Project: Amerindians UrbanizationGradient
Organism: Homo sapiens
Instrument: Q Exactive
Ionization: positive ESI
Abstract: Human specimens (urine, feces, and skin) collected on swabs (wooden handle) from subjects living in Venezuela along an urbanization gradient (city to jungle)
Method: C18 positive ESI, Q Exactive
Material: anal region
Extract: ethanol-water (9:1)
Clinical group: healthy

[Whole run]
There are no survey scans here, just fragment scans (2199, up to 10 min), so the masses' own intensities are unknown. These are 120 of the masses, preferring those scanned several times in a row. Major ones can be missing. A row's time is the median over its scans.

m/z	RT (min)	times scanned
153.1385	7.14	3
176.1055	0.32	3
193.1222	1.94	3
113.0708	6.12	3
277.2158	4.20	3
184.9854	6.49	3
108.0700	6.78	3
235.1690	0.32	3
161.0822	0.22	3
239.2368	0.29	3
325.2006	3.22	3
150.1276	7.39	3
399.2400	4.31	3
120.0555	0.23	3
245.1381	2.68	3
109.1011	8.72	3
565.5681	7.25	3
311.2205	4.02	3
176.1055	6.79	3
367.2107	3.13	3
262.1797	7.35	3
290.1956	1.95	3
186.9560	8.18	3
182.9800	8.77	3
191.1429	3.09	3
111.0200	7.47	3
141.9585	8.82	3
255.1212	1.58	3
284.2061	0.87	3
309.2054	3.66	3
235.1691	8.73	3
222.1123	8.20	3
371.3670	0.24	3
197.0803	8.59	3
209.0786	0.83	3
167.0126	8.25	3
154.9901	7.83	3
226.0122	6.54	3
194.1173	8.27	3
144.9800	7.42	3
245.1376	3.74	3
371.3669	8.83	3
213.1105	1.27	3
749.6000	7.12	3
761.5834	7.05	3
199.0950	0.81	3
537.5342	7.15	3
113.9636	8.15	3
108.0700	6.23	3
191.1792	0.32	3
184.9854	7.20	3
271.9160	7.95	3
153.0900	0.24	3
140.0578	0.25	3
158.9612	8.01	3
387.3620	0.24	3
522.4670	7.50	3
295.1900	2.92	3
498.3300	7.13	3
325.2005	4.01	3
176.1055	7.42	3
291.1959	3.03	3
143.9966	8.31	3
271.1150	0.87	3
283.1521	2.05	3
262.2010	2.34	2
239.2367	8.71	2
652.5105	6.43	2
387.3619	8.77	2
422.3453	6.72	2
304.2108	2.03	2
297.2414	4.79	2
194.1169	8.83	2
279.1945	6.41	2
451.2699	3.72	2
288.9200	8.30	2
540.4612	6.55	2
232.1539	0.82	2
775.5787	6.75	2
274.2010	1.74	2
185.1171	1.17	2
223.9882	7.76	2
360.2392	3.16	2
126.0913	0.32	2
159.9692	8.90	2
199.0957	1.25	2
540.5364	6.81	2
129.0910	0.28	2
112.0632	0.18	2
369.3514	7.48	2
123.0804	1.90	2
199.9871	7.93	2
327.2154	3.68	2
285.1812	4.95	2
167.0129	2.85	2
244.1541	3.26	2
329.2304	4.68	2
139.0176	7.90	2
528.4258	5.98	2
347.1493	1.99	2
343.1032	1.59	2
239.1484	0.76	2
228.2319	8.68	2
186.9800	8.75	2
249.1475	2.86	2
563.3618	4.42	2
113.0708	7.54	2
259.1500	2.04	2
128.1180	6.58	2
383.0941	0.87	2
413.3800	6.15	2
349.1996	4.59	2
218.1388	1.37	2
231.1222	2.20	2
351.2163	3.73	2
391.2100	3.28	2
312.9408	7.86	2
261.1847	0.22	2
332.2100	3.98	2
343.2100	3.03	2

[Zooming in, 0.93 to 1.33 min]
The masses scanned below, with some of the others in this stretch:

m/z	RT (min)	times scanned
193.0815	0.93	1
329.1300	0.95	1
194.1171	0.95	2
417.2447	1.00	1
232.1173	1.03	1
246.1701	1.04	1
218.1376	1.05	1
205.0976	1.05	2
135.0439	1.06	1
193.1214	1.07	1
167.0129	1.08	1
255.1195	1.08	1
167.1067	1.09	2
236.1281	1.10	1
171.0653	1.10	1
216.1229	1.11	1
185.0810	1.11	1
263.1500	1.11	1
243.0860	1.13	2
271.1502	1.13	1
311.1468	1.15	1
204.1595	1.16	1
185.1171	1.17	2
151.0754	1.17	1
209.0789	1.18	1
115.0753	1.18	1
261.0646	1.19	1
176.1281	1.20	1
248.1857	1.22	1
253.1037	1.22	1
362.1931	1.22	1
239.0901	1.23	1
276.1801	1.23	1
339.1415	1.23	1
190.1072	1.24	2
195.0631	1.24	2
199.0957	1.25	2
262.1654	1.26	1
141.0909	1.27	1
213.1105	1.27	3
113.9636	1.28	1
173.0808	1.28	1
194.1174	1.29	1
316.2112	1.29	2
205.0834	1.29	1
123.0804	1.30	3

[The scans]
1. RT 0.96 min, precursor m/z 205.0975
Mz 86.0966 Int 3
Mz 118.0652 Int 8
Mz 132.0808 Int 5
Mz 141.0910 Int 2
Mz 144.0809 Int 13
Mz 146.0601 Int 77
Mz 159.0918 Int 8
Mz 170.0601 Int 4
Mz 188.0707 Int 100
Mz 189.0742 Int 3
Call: [M+H]+, C11H12N2O2, NC(Cc1c[nH]c2ccccc12)C(=O)O, Tryptophan [level 2] The isomer O=C(O)CNCc1c[nH]c2ccccc12 fits about as well.
Fragment ions:
  188.0707: C11H10NO2+ (loss of NH3)
  170.0601: C11H8NO+ (loss of H2O + NH3)
  159.0918: C10H11N2+ (loss of CH2O2)
  146.0601: C9H8NO+ (loss of C2H5NO)
  144.0809: C10H10N+ (loss of CH3NO2)
  132.0808: C9H10N+ (loss of C2H3NO2)
  118.0652: C8H8N+ (loss of C3H5NO2)

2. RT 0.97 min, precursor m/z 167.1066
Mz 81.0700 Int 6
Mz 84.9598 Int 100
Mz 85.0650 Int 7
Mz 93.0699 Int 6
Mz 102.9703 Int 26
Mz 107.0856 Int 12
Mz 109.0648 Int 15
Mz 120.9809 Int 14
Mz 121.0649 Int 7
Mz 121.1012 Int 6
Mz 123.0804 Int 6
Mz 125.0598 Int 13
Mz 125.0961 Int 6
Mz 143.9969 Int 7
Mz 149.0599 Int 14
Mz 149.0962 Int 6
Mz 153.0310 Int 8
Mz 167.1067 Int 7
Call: Likely formula C10H14O2 ([M+H]+, ion C10H15O2+). Much of the strong signal is not assigned to this ion.

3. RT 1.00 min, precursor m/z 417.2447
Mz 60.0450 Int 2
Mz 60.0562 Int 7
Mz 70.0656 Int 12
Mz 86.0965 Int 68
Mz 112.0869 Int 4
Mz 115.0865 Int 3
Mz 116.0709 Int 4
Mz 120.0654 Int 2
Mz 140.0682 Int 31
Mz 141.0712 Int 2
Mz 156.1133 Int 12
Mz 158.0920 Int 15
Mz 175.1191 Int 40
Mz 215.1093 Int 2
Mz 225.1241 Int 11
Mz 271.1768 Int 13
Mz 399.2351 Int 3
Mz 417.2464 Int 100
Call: Likely formula C17H32N6O6 ([M+H]+, ion C17H33N6O6+). Likely class: Polypeptides.
Fragment ions:
  417.2464: C17H33N6O6+ (precursor)
  399.2351: C17H31N6O5+ (loss of H2O)
  271.1768: C12H23N4O3+ (loss of C5H10N2O3)
  225.1241: C11H17N2O3+ (loss of C6H16N4O3)
  175.1191: C6H15N4O2+
  158.0920: C6H12N3O2+
  156.1133: C7H14N3O+
  116.0709: C5H10NO2+
  112.0869: C5H10N3+
  86.0965: C5H12N+
  70.0656: C4H8N+
Chance of each structure for C17H32N6O6 [M+H]+:
  glutamylleucylarginine, CC(C)CC(NC(=O)C(N)CCC(=O)O)C(=O)NC(CCCN=C(N)N)C(=O)O: 0.11
  CC(C)CC(NC(=O)CCC(N)C(=O)O)C(=O)NC(CCCN=C(N)N)C(=O)O: 0.04
  glutamylisoleucylarginine, CCC(C)C(NC(=O)C(N)CCC(=O)O)C(=O)NC(CCCN=C(N)N)C(=O)O: 0.03
  not listed: 0.82

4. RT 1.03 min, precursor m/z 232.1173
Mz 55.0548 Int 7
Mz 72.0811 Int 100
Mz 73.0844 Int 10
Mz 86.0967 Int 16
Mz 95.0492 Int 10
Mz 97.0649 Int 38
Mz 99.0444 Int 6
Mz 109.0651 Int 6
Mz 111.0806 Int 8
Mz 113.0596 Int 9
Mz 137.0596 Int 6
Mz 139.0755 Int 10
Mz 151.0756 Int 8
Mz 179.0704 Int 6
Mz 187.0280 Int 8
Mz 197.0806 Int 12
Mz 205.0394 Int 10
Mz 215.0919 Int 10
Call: Ion formula C10H18NO5+; adduct and structure open.
Fragment ions:
  215.0919: C10H15O5+ (loss of NH3)
  197.0806: C10H13O4+ (loss of H2O + NH3)
  179.0704: C10H11O3+ (loss of 2 H2O + NH3)
  151.0756: C9H11O2+
  139.0755: C8H11O2+ (loss of C2H7NO3)
  137.0596: C8H9O2+
  113.0596: C6H9O2+ (loss of C4H9NO3)
  111.0806: C7H11O+ (loss of C3H7NO4)
  109.0651: C7H9O+ (loss of C3H9NO4)
  99.0444: C5H7O2+ (loss of C5H11NO3)
  97.0649: C6H9O+ (loss of C4H9NO4)
  95.0492: C6H7O+ (loss of C4H11NO4)
  86.0967: C5H12N+ (loss of C5H6O5)
  72.0811: C4H10N+ (loss of C6H8O5)
  55.0548: C4H7+ (loss of C6H11NO5)

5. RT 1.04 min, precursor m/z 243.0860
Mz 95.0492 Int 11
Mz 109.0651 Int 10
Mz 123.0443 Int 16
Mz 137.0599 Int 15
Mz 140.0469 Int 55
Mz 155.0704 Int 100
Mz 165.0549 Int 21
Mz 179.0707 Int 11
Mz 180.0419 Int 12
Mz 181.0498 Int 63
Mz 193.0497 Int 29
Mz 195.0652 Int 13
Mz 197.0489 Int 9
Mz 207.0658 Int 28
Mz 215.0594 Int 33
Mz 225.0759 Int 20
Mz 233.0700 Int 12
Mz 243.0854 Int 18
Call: Likely formula C11H14O6 ([M+H]+, ion C11H15O6+).
Fragment ions:
  243.0854: C11H15O6+ (precursor)
  225.0759: C11H13O5+ (loss of H2O)
  207.0658: C11H11O4+ (loss of 2 H2O)
  195.0652: C10H11O4+ (loss of CH4O2)
  193.0497: C10H9O4+
  181.0498: C9H9O4+ (loss of C2H6O2)
  180.0419: C9H8O4+•
  179.0707: C10H11O3+ (loss of CH2O2 + H2O)
  165.0549: C9H9O3+ (loss of C2H6O3)
  155.0704: C8H11O3+ (loss of C3H4O3)
  140.0469: C7H8O3+•
  137.0599: C8H9O2+ (loss of C3H6O4)
  123.0443: C7H7O2+ (loss of C4H8O4)
  109.0651: C7H9O+ (loss of C4H6O5)
  95.0492: C6H7O+ (loss of C5H8O5)
Chance of each structure for C11H14O6 [M+H]+:
  2,3-dihydroxy-1-(4-hydroxy-3,5-dimethoxyphenyl)propan-1-one, COc1cc(C(=O)C(O)CO)cc(OC)c1O: 0.48
  methyl 2-hydroxy-2-(4-hydroxy-3,5-dimethoxyphenyl)acetate, COC(=O)C(O)c1cc(OC)c(O)c(OC)c1: 0.04
  not listed: 0.48

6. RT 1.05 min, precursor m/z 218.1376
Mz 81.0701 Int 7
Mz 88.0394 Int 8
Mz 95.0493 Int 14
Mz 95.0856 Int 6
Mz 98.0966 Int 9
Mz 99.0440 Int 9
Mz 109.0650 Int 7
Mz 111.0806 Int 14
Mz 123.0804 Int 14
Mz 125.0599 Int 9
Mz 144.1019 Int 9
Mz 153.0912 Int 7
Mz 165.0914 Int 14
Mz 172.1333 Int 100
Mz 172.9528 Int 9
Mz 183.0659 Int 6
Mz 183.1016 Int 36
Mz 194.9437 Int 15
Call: Ion formula C10H20NO4+; adduct and structure open.
Fragment ions:
  183.1016: C10H15O3+ (loss of H2O + NH3)
  172.1333: C9H18NO2+ (loss of CH2O2)
  165.0914: C10H13O2+ (loss of 2 H2O + NH3)
  153.0912: C9H13O2+
  125.0599: C7H9O2+
  111.0806: C7H11O+ (loss of C3H9NO3)
  109.0650: C7H9O+
  99.0440: C5H7O2+ (loss of C5H13NO2)
  95.0856: C7H11+ (loss of C3H9NO4)
  95.0493: C6H7O+
  81.0701: C6H9+ (loss of C4H11NO4)

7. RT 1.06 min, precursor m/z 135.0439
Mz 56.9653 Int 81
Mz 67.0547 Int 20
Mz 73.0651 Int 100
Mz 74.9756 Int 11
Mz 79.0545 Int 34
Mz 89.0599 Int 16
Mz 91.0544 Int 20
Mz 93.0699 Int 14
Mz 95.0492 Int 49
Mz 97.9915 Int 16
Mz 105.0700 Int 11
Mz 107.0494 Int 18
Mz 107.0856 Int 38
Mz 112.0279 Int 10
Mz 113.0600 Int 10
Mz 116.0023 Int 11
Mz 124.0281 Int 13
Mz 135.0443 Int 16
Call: Tentative composition C8H7O2+. Much of the strong signal is not assigned to this ion.

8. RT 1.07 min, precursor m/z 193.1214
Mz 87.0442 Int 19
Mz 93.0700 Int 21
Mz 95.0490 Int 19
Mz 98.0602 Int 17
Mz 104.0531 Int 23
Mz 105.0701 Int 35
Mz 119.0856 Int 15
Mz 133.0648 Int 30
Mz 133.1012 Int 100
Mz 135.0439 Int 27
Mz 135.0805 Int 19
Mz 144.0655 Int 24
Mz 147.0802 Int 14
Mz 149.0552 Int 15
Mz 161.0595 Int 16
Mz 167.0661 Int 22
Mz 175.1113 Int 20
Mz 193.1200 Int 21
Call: Ion formula C12H17O2+; adduct and structure open.
Fragment ions:
  175.1113: C12H15O+ (loss of H2O)
  147.0802: C10H11O+ (loss of C2H6O)
  135.0439: C8H7O2+ (loss of C4H10)
  133.0648: C9H9O+ (loss of C3H8O)
  119.0856: C9H11+ (loss of C3H6O2)
  105.0701: C8H9+ (loss of C4H8O2)
  95.0490: C6H7O+ (loss of C6H10O)
  93.0700: C7H9+ (loss of C5H8O2)
  87.0442: C4H7O2+ (loss of C8H10)

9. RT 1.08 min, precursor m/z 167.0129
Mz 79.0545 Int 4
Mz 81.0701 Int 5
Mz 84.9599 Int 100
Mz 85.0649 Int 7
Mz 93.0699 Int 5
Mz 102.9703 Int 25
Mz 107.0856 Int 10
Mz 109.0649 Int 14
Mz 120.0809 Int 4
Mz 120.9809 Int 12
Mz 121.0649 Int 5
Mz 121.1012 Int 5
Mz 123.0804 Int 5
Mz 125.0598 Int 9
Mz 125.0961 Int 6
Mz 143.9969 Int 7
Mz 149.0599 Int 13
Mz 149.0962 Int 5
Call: Probably not a sample metabolite as such: calcium adduct ion, CaC5H7N2O2+.

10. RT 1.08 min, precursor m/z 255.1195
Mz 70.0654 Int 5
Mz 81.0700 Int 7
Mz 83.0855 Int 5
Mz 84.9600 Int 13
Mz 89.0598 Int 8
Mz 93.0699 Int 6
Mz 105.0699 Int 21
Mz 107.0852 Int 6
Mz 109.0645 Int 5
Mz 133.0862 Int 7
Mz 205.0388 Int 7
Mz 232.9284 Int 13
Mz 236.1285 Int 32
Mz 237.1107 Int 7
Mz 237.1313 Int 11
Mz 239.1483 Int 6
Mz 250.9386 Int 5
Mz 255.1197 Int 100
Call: Fragments with one fitting formula: 105.0699 C8H9+, 93.0699 C7H9+, 89.0598 C4H9O2+, 83.0855 C6H11+, 81.0700 C6H9+.

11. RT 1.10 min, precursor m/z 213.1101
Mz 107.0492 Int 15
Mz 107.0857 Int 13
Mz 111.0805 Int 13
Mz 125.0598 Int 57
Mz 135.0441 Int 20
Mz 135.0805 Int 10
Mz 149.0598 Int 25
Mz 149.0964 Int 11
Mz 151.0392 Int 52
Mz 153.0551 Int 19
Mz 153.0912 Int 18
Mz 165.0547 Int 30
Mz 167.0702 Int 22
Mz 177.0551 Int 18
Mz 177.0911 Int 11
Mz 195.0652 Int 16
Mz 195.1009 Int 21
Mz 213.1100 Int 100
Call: Tentative composition C9H18NaO4+. The call may need more than this one scan.

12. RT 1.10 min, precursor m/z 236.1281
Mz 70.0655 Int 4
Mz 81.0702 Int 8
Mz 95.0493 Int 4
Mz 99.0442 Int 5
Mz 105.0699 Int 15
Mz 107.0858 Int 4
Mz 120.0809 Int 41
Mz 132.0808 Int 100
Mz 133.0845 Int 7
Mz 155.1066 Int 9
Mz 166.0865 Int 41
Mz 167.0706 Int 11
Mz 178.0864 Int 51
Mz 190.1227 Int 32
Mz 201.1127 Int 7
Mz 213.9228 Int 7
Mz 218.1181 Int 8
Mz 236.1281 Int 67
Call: Ion formula C13H18NO3+; adduct and structure open. Likely class: Carboxylic acids and derivatives.
Fragment ions:
  236.1281: C13H18NO3+ (precursor)
  218.1181: C13H16NO2+ (loss of H2O)
  190.1227: C12H16NO+ (loss of CH2O2)
  178.0864: C10H12NO2+ (loss of C3H6O)
  167.0706: C9H11O3+ (loss of C4H7N)
  166.0865: C9H12NO2+ (loss of C4H6O)
  155.1066: C9H15O2+ (loss of C4H3NO)
  132.0808: C9H10N+ (loss of C4H8O3)
  120.0809: C8H10N+ (loss of C5H8O3)
  107.0858: C8H11+ (loss of C5H7NO3)
  105.0699: C8H9+ (loss of C5H9NO3)
  99.0442: C5H7O2+ (loss of C8H11NO)
  95.0493: C6H7O+ (loss of C7H11NO2)
  81.0702: C6H9+ (loss of C7H9NO3)
  70.0655: C4H8N+ (loss of C9H10O3)

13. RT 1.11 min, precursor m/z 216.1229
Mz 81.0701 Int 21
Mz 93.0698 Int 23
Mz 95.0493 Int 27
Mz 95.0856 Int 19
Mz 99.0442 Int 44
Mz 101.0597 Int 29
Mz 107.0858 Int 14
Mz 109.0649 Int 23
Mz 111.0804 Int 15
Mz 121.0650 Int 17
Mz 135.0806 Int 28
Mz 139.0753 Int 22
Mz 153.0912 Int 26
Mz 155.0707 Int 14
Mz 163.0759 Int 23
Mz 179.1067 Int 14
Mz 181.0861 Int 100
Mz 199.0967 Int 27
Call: Ion formula C10H18NO4+; adduct and structure open.
Fragment ions:
  199.0967: C10H15O4+ (loss of NH3)
  181.0861: C10H13O3+ (loss of H2O + NH3)
  163.0759: C10H11O2+ (loss of 2 H2O + NH3)
  155.0707: C8H11O3+ (loss of C2H7NO)
  153.0912: C9H13O2+ (loss of CH5NO2)
  139.0753: C8H11O2+ (loss of C2H7NO2)
  121.0650: C8H9O+
  111.0804: C7H11O+ (loss of C3H7NO3)
  109.0649: C7H9O+ (loss of C3H9NO3)
  107.0858: C8H11+ (loss of C2H7NO4)
  101.0597: C5H9O2+ (loss of C5H9NO2)
  99.0442: C5H7O2+ (loss of C5H11NO2)
  95.0856: C7H11+ (loss of C3H7NO4)
  95.0493: C6H7O+ (loss of C4H11NO3)
  93.0698: C7H9+ (loss of C3H9NO4)
  81.0701: C6H9+ (loss of C4H9NO4)

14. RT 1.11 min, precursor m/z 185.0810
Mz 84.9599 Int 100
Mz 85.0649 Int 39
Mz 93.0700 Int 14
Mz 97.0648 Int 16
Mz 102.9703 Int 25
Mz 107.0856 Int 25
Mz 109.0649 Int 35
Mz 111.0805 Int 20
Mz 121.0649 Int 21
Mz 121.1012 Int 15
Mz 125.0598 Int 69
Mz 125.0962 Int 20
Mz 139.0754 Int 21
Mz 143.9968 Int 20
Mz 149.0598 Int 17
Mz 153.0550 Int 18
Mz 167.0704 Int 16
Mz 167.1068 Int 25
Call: Likely formula C9H12O4 ([M+H]+, ion C9H13O4+).
Fragment ions:
  167.0704: C9H11O3+ (loss of H2O)
  153.0550: C8H9O3+ (loss of CH4O)
  149.0598: C9H9O2+ (loss of 2 H2O)
  139.0754: C8H11O2+ (loss of CH2O2)
  125.0598: C7H9O2+ (loss of C2H4O2)
  121.0649: C8H9O+ (loss of CH2O2 + H2O)
  111.0805: C7H11O+ (loss of C2H2O3)
  109.0649: C7H9O+ (loss of C2H4O3)
  107.0856: C8H11+ (loss of CH2O4)
  97.0648: C6H9O+ (loss of C3H4O3)
  93.0700: C7H9+ (loss of C2H4O4)
  85.0649: C5H9O+ (loss of C4H4O3)

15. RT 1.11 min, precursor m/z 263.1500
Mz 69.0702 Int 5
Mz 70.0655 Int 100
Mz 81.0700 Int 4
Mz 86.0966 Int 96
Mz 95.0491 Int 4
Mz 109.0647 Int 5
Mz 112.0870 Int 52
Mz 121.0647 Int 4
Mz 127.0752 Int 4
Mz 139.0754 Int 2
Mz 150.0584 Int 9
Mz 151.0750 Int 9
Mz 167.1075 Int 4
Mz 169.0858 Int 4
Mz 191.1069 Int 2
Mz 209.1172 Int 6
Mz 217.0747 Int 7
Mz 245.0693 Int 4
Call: Fragments with one fitting formula: 86.0966 C5H12N+, 70.0655 C4H8N+. Ranked ion formulas (unconfirmed): C13H19N4O2+, score 0.27.

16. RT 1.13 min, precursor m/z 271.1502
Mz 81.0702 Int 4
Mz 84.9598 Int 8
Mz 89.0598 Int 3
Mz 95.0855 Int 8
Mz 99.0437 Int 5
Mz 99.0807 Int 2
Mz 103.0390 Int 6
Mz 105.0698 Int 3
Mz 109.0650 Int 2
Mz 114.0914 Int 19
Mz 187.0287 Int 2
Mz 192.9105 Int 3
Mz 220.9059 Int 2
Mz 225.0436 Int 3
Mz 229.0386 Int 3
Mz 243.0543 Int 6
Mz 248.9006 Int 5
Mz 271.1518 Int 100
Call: Fragments with one fitting formula: 105.0698 C8H9+, 103.0390 C4H7O3+, 99.0807 C6H11O+, 95.0855 C7H11+, 89.0598 C4H9O2+, 81.0702 C6H9+.

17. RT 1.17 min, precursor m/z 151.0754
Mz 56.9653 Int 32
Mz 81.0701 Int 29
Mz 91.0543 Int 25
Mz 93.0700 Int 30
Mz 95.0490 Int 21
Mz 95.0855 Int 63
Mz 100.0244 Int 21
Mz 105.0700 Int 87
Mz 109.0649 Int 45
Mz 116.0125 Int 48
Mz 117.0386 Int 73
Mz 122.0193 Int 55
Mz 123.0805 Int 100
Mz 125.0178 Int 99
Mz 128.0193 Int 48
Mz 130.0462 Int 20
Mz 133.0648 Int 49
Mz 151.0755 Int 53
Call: Ion formula C9H11O2+; adduct and structure open.
Fragment ions:
  151.0755: C9H11O2+ (precursor)
  133.0648: C9H9O+ (loss of H2O)
  109.0649: C7H9O+ (loss of C2H2O)
  105.0700: C8H9+ (loss of CH2O2)
  95.0855: C7H11+ (loss of C2O2)
  95.0490: C6H7O+ (loss of C3H4O)
  93.0700: C7H9+ (loss of C2H2O2)
  91.0543: C7H7+ (loss of C2H4O2)
  81.0701: C6H9+ (loss of C3H2O2)

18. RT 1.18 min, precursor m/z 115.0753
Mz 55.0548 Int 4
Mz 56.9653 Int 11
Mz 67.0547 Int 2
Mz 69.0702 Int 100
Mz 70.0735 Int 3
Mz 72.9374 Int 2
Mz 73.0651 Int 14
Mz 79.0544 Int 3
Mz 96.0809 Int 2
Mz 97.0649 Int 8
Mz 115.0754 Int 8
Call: Likely formula C6H10O2 ([M+H]+, ion C6H11O2+). Likely class: Lactones.
Fragment ions:
  115.0754: C6H11O2+ (precursor)
  97.0649: C6H9O+ (loss of H2O)
  73.0651: C4H9O+ (loss of C2H2O)
  69.0702: C5H9+ (loss of CH2O2)
Chance of each structure for C6H10O2 [M+H]+:
  Caprolactone, O=C1CCCCCO1: 0.27
  5-Hexanolide, CC1CCCC(=O)O1: 0.05
  Gamma-Caprolactone, CCC1CCC(=O)O1: 0.04
  not listed: 0.64

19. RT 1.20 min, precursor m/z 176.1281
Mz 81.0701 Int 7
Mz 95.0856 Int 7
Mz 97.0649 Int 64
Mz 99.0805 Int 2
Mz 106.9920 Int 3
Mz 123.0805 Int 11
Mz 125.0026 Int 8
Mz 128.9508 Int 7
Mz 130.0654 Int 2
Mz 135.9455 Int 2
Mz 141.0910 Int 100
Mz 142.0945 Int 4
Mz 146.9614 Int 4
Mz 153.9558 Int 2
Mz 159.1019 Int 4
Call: Likely formula C8H14O3 ([M+NH4]+, ion C8H18NO3+).
Fragment ions:
  141.0910: C8H13O2+ (loss of H2O + NH3)
  97.0649: C6H9O+
  95.0856: C7H11+
  81.0701: C6H9+
Chance of each structure for C8H14O3 [M+NH4]+:
  5-ethyl-5-[(1R)-1-hydroxyethyl]oxolan-2-one, CCC1(C(C)O)CCC(=O)O1: 0.05
  4-ethyl-5-oxohexanoic acid, CCC(CCC(=O)O)C(C)=O: 0.05
  6-(1-hydroxyethyl)-5-methyloxan-2-one, CC(O)C1OC(=O)CCC1C: 0.04
  not listed: 0.86

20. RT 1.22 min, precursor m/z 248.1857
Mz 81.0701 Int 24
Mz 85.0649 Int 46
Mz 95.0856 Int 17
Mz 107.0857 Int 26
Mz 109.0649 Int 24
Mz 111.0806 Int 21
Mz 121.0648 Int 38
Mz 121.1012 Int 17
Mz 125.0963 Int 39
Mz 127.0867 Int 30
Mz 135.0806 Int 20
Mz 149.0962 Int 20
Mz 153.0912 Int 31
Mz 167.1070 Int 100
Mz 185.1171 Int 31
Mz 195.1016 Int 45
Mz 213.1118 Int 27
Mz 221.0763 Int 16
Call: Likely formula C12H22O4 ([M+NH4]+, ion C12H26NO4+).
Fragment ions:
  185.1171: C10H17O3+
  167.1070: C10H15O2+
  153.0912: C9H13O2+
  149.0962: C10H13O+
  121.0648: C8H9O+
  111.0806: C7H11O+
  109.0649: C7H9O+
  107.0857: C8H11+
  95.0856: C7H11+
  85.0649: C5H9O+ (loss of C7H17NO3)
  81.0701: C6H9+

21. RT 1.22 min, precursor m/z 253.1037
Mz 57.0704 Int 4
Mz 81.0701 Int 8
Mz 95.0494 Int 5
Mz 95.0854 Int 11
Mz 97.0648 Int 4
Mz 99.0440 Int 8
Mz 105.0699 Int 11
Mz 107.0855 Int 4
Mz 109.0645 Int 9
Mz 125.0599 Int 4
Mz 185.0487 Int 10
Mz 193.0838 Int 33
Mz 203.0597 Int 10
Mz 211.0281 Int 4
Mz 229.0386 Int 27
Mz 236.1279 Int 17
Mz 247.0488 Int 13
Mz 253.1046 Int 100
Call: Likely formula C11H18O5 ([M+Na]+, ion C11H18NaO5+). This scan alone may not settle the call.
Fragment ions:
  253.1046: C11H18NaO5+ (precursor)
  193.0838: C9H14NaO3+ (loss of C2H4O2)
  125.0599: C7H9O2+ (loss of C4H9NaO3)
  109.0645: C7H9O+ (loss of C4H9NaO4)
  107.0855: C8H11+ (loss of C3H7NaO5)
  105.0699: C8H9+
  99.0440: C5H7O2+ (loss of C6H11NaO3)
  97.0648: C6H9O+ (loss of C5H9NaO4)
  95.0854: C7H11+ (loss of C4H7NaO5)
  95.0494: C6H7O+ (loss of C5H11NaO4)
  81.0701: C6H9+ (loss of C5H9NaO5)
  57.0704: C4H9+ (loss of C7H9NaO5)

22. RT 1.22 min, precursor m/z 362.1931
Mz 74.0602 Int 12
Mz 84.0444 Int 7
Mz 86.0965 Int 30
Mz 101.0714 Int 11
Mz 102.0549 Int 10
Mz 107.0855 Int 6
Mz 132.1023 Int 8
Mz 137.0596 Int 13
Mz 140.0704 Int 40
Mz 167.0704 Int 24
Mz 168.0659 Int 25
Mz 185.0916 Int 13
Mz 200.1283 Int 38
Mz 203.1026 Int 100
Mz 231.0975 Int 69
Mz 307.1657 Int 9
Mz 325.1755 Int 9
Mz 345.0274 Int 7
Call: Likely formula C15H27N3O7 ([M+H]+, ion C15H28N3O7+).
Fragment ions:
  231.0975: C9H15N2O5+ (loss of C6H13NO2)
  203.1026: C8H15N2O4+ (loss of C7H13NO3)
  200.1283: C10H18NO3+ (loss of C5H10N2O4)
  185.0916: C8H13N2O3+ (loss of C7H15NO4)
  168.0659: C8H10NO3+ (loss of C7H18N2O4)
  167.0704: C9H11O3+ (loss of C6H17N3O4)
  140.0704: C7H10NO2+
  137.0596: C8H9O2+
  132.1023: C6H14NO2+
  107.0855: C8H11+
  102.0549: C4H8NO2+
  101.0714: C4H9N2O+
  86.0965: C5H12N+
  84.0444: C4H6NO+
  74.0602: C3H8NO+
Chance of each structure for C15H27N3O7 [M+H]+:
  Thr-Glu-Leu, CC(C)CC(NC(=O)C(CCC(=O)O)NC(=O)C(N)C(C)O)C(=O)O: 0.07
  Thr-Glu-Ile, CCC(C)C(NC(=O)C(CCC(=O)O)NC(=O)C(N)C(C)O)C(=O)O: 0.04
  not listed: 0.89

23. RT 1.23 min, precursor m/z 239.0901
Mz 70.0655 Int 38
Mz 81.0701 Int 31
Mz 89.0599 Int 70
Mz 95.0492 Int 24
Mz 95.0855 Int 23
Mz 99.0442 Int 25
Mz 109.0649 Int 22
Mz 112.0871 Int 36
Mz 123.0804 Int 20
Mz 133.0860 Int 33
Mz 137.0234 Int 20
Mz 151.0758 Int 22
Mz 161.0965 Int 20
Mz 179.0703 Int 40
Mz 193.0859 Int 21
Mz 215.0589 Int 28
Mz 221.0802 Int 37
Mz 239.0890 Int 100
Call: Precursor loses H2O to 221.0802, CH2O2 to 193.0859, C2H4O2 to 179.0703. Fragments with one fitting formula: 95.0855 C7H11+, 89.0599 C4H9O2+, 81.0701 C6H9+, 70.0655 C4H8N+.

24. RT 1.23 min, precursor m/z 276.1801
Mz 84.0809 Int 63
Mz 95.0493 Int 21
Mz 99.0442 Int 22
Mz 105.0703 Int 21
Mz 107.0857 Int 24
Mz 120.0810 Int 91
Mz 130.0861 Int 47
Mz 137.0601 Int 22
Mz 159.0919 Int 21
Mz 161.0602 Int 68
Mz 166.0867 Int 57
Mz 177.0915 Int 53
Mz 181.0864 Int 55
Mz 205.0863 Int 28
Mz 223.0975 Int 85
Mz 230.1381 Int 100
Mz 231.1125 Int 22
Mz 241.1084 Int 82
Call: Tentatively the lipid CAR 6:0;O (C13H25NO5, [M+H]+). This scan alone may not settle the call.
Fragment ions:
  230.1381: C11H20NO4+ (loss of C2H6O)
  181.0864: C10H13O3+
  177.0915: C11H13O2+
  137.0601: C8H9O2+
  130.0861: C6H12NO2+ (loss of C7H14O3)
  120.0810: C8H10N+
  107.0857: C8H11+
  105.0703: C8H9+
  99.0442: C5H7O2+ (loss of C8H19NO3)
  95.0493: C6H7O+
  84.0809: C5H10N+ (loss of C8H16O5)

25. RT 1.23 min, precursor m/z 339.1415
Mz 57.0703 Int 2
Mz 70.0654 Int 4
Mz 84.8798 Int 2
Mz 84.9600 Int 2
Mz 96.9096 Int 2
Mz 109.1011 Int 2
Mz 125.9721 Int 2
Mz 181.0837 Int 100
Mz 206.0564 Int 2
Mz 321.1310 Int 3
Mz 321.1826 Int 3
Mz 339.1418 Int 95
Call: Tentative composition C15H24NaO7+. Another ion of the same compound would help confirm this.
Fragment ions:
  339.1418: C15H24NaO7+ (precursor)
  181.0837: C8H14NaO3+ (loss of C7H10O4)

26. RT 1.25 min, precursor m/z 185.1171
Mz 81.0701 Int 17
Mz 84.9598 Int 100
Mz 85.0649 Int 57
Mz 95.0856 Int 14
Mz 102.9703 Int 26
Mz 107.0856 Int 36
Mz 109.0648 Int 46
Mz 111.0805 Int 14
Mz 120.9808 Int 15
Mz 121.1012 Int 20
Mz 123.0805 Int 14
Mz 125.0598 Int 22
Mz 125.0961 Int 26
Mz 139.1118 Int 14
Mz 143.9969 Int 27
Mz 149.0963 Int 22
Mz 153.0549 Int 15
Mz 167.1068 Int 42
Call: Likely formula C10H16O3 ([M+H]+, ion C10H17O3+).
Fragment ions:
  167.1068: C10H15O2+ (loss of H2O)
  149.0963: C10H13O+ (loss of 2 H2O)
  139.1118: C9H15O+ (loss of CH2O2)
  125.0598: C7H9O2+ (loss of C3H8O)
  111.0805: C7H11O+ (loss of C3H6O2)
  109.0648: C7H9O+ (loss of C3H8O2)
  107.0856: C8H11+ (loss of C2H6O3)
  95.0856: C7H11+ (loss of C3H6O3)
  85.0649: C5H9O+ (loss of C5H8O2)
  81.0701: C6H9+ (loss of C4H8O3)

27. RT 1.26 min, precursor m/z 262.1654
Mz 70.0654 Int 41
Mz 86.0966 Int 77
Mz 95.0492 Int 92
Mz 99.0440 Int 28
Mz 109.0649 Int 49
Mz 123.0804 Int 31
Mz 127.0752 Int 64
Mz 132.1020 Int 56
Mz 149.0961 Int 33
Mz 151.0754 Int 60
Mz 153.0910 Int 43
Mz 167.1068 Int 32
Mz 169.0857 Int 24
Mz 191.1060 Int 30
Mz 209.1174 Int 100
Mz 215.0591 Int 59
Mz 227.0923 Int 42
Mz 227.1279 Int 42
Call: Ion formula C12H24NO5+; adduct and structure open.
Fragment ions:
  227.1279: C12H19O4+ (loss of H2O + NH3)
  209.1174: C12H17O3+ (loss of 2 H2O + NH3)
  191.1060: C12H15O2+
  169.0857: C9H13O3+
  167.1068: C10H15O2+
  153.0910: C9H13O2+
  151.0754: C9H11O2+
  149.0961: C10H13O+
  127.0752: C7H11O2+ (loss of C5H13NO3)
  109.0649: C7H9O+
  99.0440: C5H7O2+ (loss of C7H17NO3)
  95.0492: C6H7O+

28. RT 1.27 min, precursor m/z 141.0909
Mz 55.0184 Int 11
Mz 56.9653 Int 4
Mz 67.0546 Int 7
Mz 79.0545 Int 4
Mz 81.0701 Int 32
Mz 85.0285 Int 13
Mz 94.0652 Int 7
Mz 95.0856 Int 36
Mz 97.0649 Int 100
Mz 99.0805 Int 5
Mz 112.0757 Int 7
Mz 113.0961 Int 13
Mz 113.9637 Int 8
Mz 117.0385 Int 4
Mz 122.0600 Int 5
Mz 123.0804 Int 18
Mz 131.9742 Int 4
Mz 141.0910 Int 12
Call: Appears at about the same time as scan 19, and together they fit one molecule, C8H14O3, as [M+NH4]+ there and [M+H-H2O]+ here. So this ion is probably C8H13O2+.
Fragment ions:
  141.0910: C8H13O2+ (precursor)
  113.0961: C7H13O+ (loss of CO)
  99.0805: C6H11O+ (loss of C2H2O)
  97.0649: C6H9O+ (loss of C2H4O)
  95.0856: C7H11+ (loss of CH2O2)
  85.0285: C4H5O2+ (loss of C4H8)
  81.0701: C6H9+ (loss of C2H4O2)
  67.0546: C5H7+ (loss of C3H6O2)
  55.0184: C3H3O+ (loss of C5H10O)

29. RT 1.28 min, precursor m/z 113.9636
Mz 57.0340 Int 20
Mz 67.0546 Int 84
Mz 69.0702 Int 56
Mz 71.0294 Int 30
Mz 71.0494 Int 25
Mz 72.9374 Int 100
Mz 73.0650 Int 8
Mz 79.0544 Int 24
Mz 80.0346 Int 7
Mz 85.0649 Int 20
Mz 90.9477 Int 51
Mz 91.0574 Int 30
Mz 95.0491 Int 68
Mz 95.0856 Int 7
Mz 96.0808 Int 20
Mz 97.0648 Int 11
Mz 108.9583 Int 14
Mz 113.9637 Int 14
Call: Probably not a sample metabolite as such: iron adduct ion, FeC2H4NO+.

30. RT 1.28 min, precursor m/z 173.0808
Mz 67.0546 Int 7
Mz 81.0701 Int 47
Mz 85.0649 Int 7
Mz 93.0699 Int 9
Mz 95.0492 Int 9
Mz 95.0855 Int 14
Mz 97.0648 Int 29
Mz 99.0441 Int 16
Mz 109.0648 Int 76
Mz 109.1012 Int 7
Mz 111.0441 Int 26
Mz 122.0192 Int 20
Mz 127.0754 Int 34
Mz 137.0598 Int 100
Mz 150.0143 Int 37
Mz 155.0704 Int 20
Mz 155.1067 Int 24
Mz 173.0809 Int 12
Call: Ion formula C8H13O4+; adduct and structure open.
Fragment ions:
  173.0809: C8H13O4+ (precursor)
  155.0704: C8H11O3+ (loss of H2O)
  137.0598: C8H9O2+ (loss of 2 H2O)
  127.0754: C7H11O2+ (loss of CH2O2)
  111.0441: C6H7O2+ (loss of C2H6O2)
  109.0648: C7H9O+ (loss of CH2O2 + H2O)
  99.0441: C5H7O2+ (loss of C3H6O2)
  97.0648: C6H9O+ (loss of C2H4O3)
  95.0855: C7H11+ (loss of CH2O4)
  95.0492: C6H7O+ (loss of C2H6O3)
  93.0699: C7H9+ (loss of CH4O4)
  85.0649: C5H9O+ (loss of C3H4O3)
  81.0701: C6H9+ (loss of C2H4O4)
  67.0546: C5H7+ (loss of C3H6O4)

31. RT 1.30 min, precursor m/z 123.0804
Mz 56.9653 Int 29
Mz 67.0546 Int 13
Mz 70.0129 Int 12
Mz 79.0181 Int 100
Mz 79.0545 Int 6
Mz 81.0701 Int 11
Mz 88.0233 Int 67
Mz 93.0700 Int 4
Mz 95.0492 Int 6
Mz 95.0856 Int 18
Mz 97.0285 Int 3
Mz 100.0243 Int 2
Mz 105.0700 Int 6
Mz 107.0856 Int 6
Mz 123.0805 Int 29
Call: Likely formula C8H10O ([M+H]+, ion C8H11O+).
Fragment ions:
  105.0700: C8H9+ (loss of H2O)
  95.0856: C7H11+ (loss of CO)
  95.0492: C6H7O+ (loss of C2H4)
  93.0700: C7H9+ (loss of CH2O)
  81.0701: C6H9+ (loss of C2H2O)
  79.0545: C6H7+ (loss of C2H4O)
  79.0181: C5H3O+ (loss of C3H8)
  67.0546: C5H7+ (loss of C3H4O)

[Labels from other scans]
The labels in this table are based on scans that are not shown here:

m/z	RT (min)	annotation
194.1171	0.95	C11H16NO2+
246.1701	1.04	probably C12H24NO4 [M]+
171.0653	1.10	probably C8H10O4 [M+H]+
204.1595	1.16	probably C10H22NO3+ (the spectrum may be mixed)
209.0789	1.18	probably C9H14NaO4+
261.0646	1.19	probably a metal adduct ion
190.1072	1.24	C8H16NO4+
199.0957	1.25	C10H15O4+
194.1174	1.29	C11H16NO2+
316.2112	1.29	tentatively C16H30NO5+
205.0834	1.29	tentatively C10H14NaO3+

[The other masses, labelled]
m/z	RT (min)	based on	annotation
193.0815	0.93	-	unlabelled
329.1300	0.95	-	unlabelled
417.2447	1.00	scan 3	probably C17H32N6O6 [M+H]+
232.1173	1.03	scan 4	C10H18NO5+
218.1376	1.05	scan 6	C10H20NO4+
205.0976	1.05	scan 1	putatively Tryptophan or an isomer, C11H12N2O2 [M+H]+
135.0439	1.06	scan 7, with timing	probably [M+H-2H2O]+ of the molecule that gives 171.0653 (C8H10O4)
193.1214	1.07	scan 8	C12H17O2+
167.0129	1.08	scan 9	probably a calcium adduct ion
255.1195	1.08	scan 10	unlabelled
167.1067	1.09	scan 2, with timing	probably [M+H-H2O]+ of the molecule that gives 185.1171 (C10H16O3)
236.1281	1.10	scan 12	C13H18NO3+
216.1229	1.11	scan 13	C10H18NO4+
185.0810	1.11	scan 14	probably C9H12O4 [M+H]+
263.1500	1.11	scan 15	unlabelled
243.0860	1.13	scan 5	probably C11H14O6 [M+H]+
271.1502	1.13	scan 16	unlabelled
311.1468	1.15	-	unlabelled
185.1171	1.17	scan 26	probably C10H16O3 [M+H]+
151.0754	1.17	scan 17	C9H11O2+
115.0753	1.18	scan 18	probably C6H10O2 [M+H]+
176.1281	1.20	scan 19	probably C8H14O3 [M+NH4]+
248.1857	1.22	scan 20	probably C12H22O4 [M+NH4]+
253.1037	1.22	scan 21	probably C11H18O5 [M+Na]+
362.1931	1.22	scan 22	probably C15H27N3O7 [M+H]+
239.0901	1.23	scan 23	unlabelled
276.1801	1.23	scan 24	tentatively CAR 6:0;O, C13H25NO5 [M+H]+
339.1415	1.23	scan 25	tentatively C15H24NaO7+
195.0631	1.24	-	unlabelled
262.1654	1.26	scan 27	C12H24NO5+
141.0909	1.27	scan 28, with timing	probably [M+H-H2O]+ of the molecule that gives 176.1281 (C8H14O3)
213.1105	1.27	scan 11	tentatively C9H18NaO4+
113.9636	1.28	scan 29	probably an iron adduct ion
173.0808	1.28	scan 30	C8H13O4+
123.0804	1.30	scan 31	probably C8H10O [M+H]+

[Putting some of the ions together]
- At 1.10 min, 2 masses probably come from one molecule, C8H10O4: 171.0653 [M+H]+ and 135.0439 [M+H-2H2O]+.
- At 1.17 min, 2 masses probably come from one molecule, C10H16O3: 185.1171 [M+H]+ and 167.1067 [M+H-H2O]+.
- At 1.20 min, 2 masses probably come from one molecule, C8H14O3: 176.1281 [M+NH4]+ and 141.0909 [M+H-H2O]+.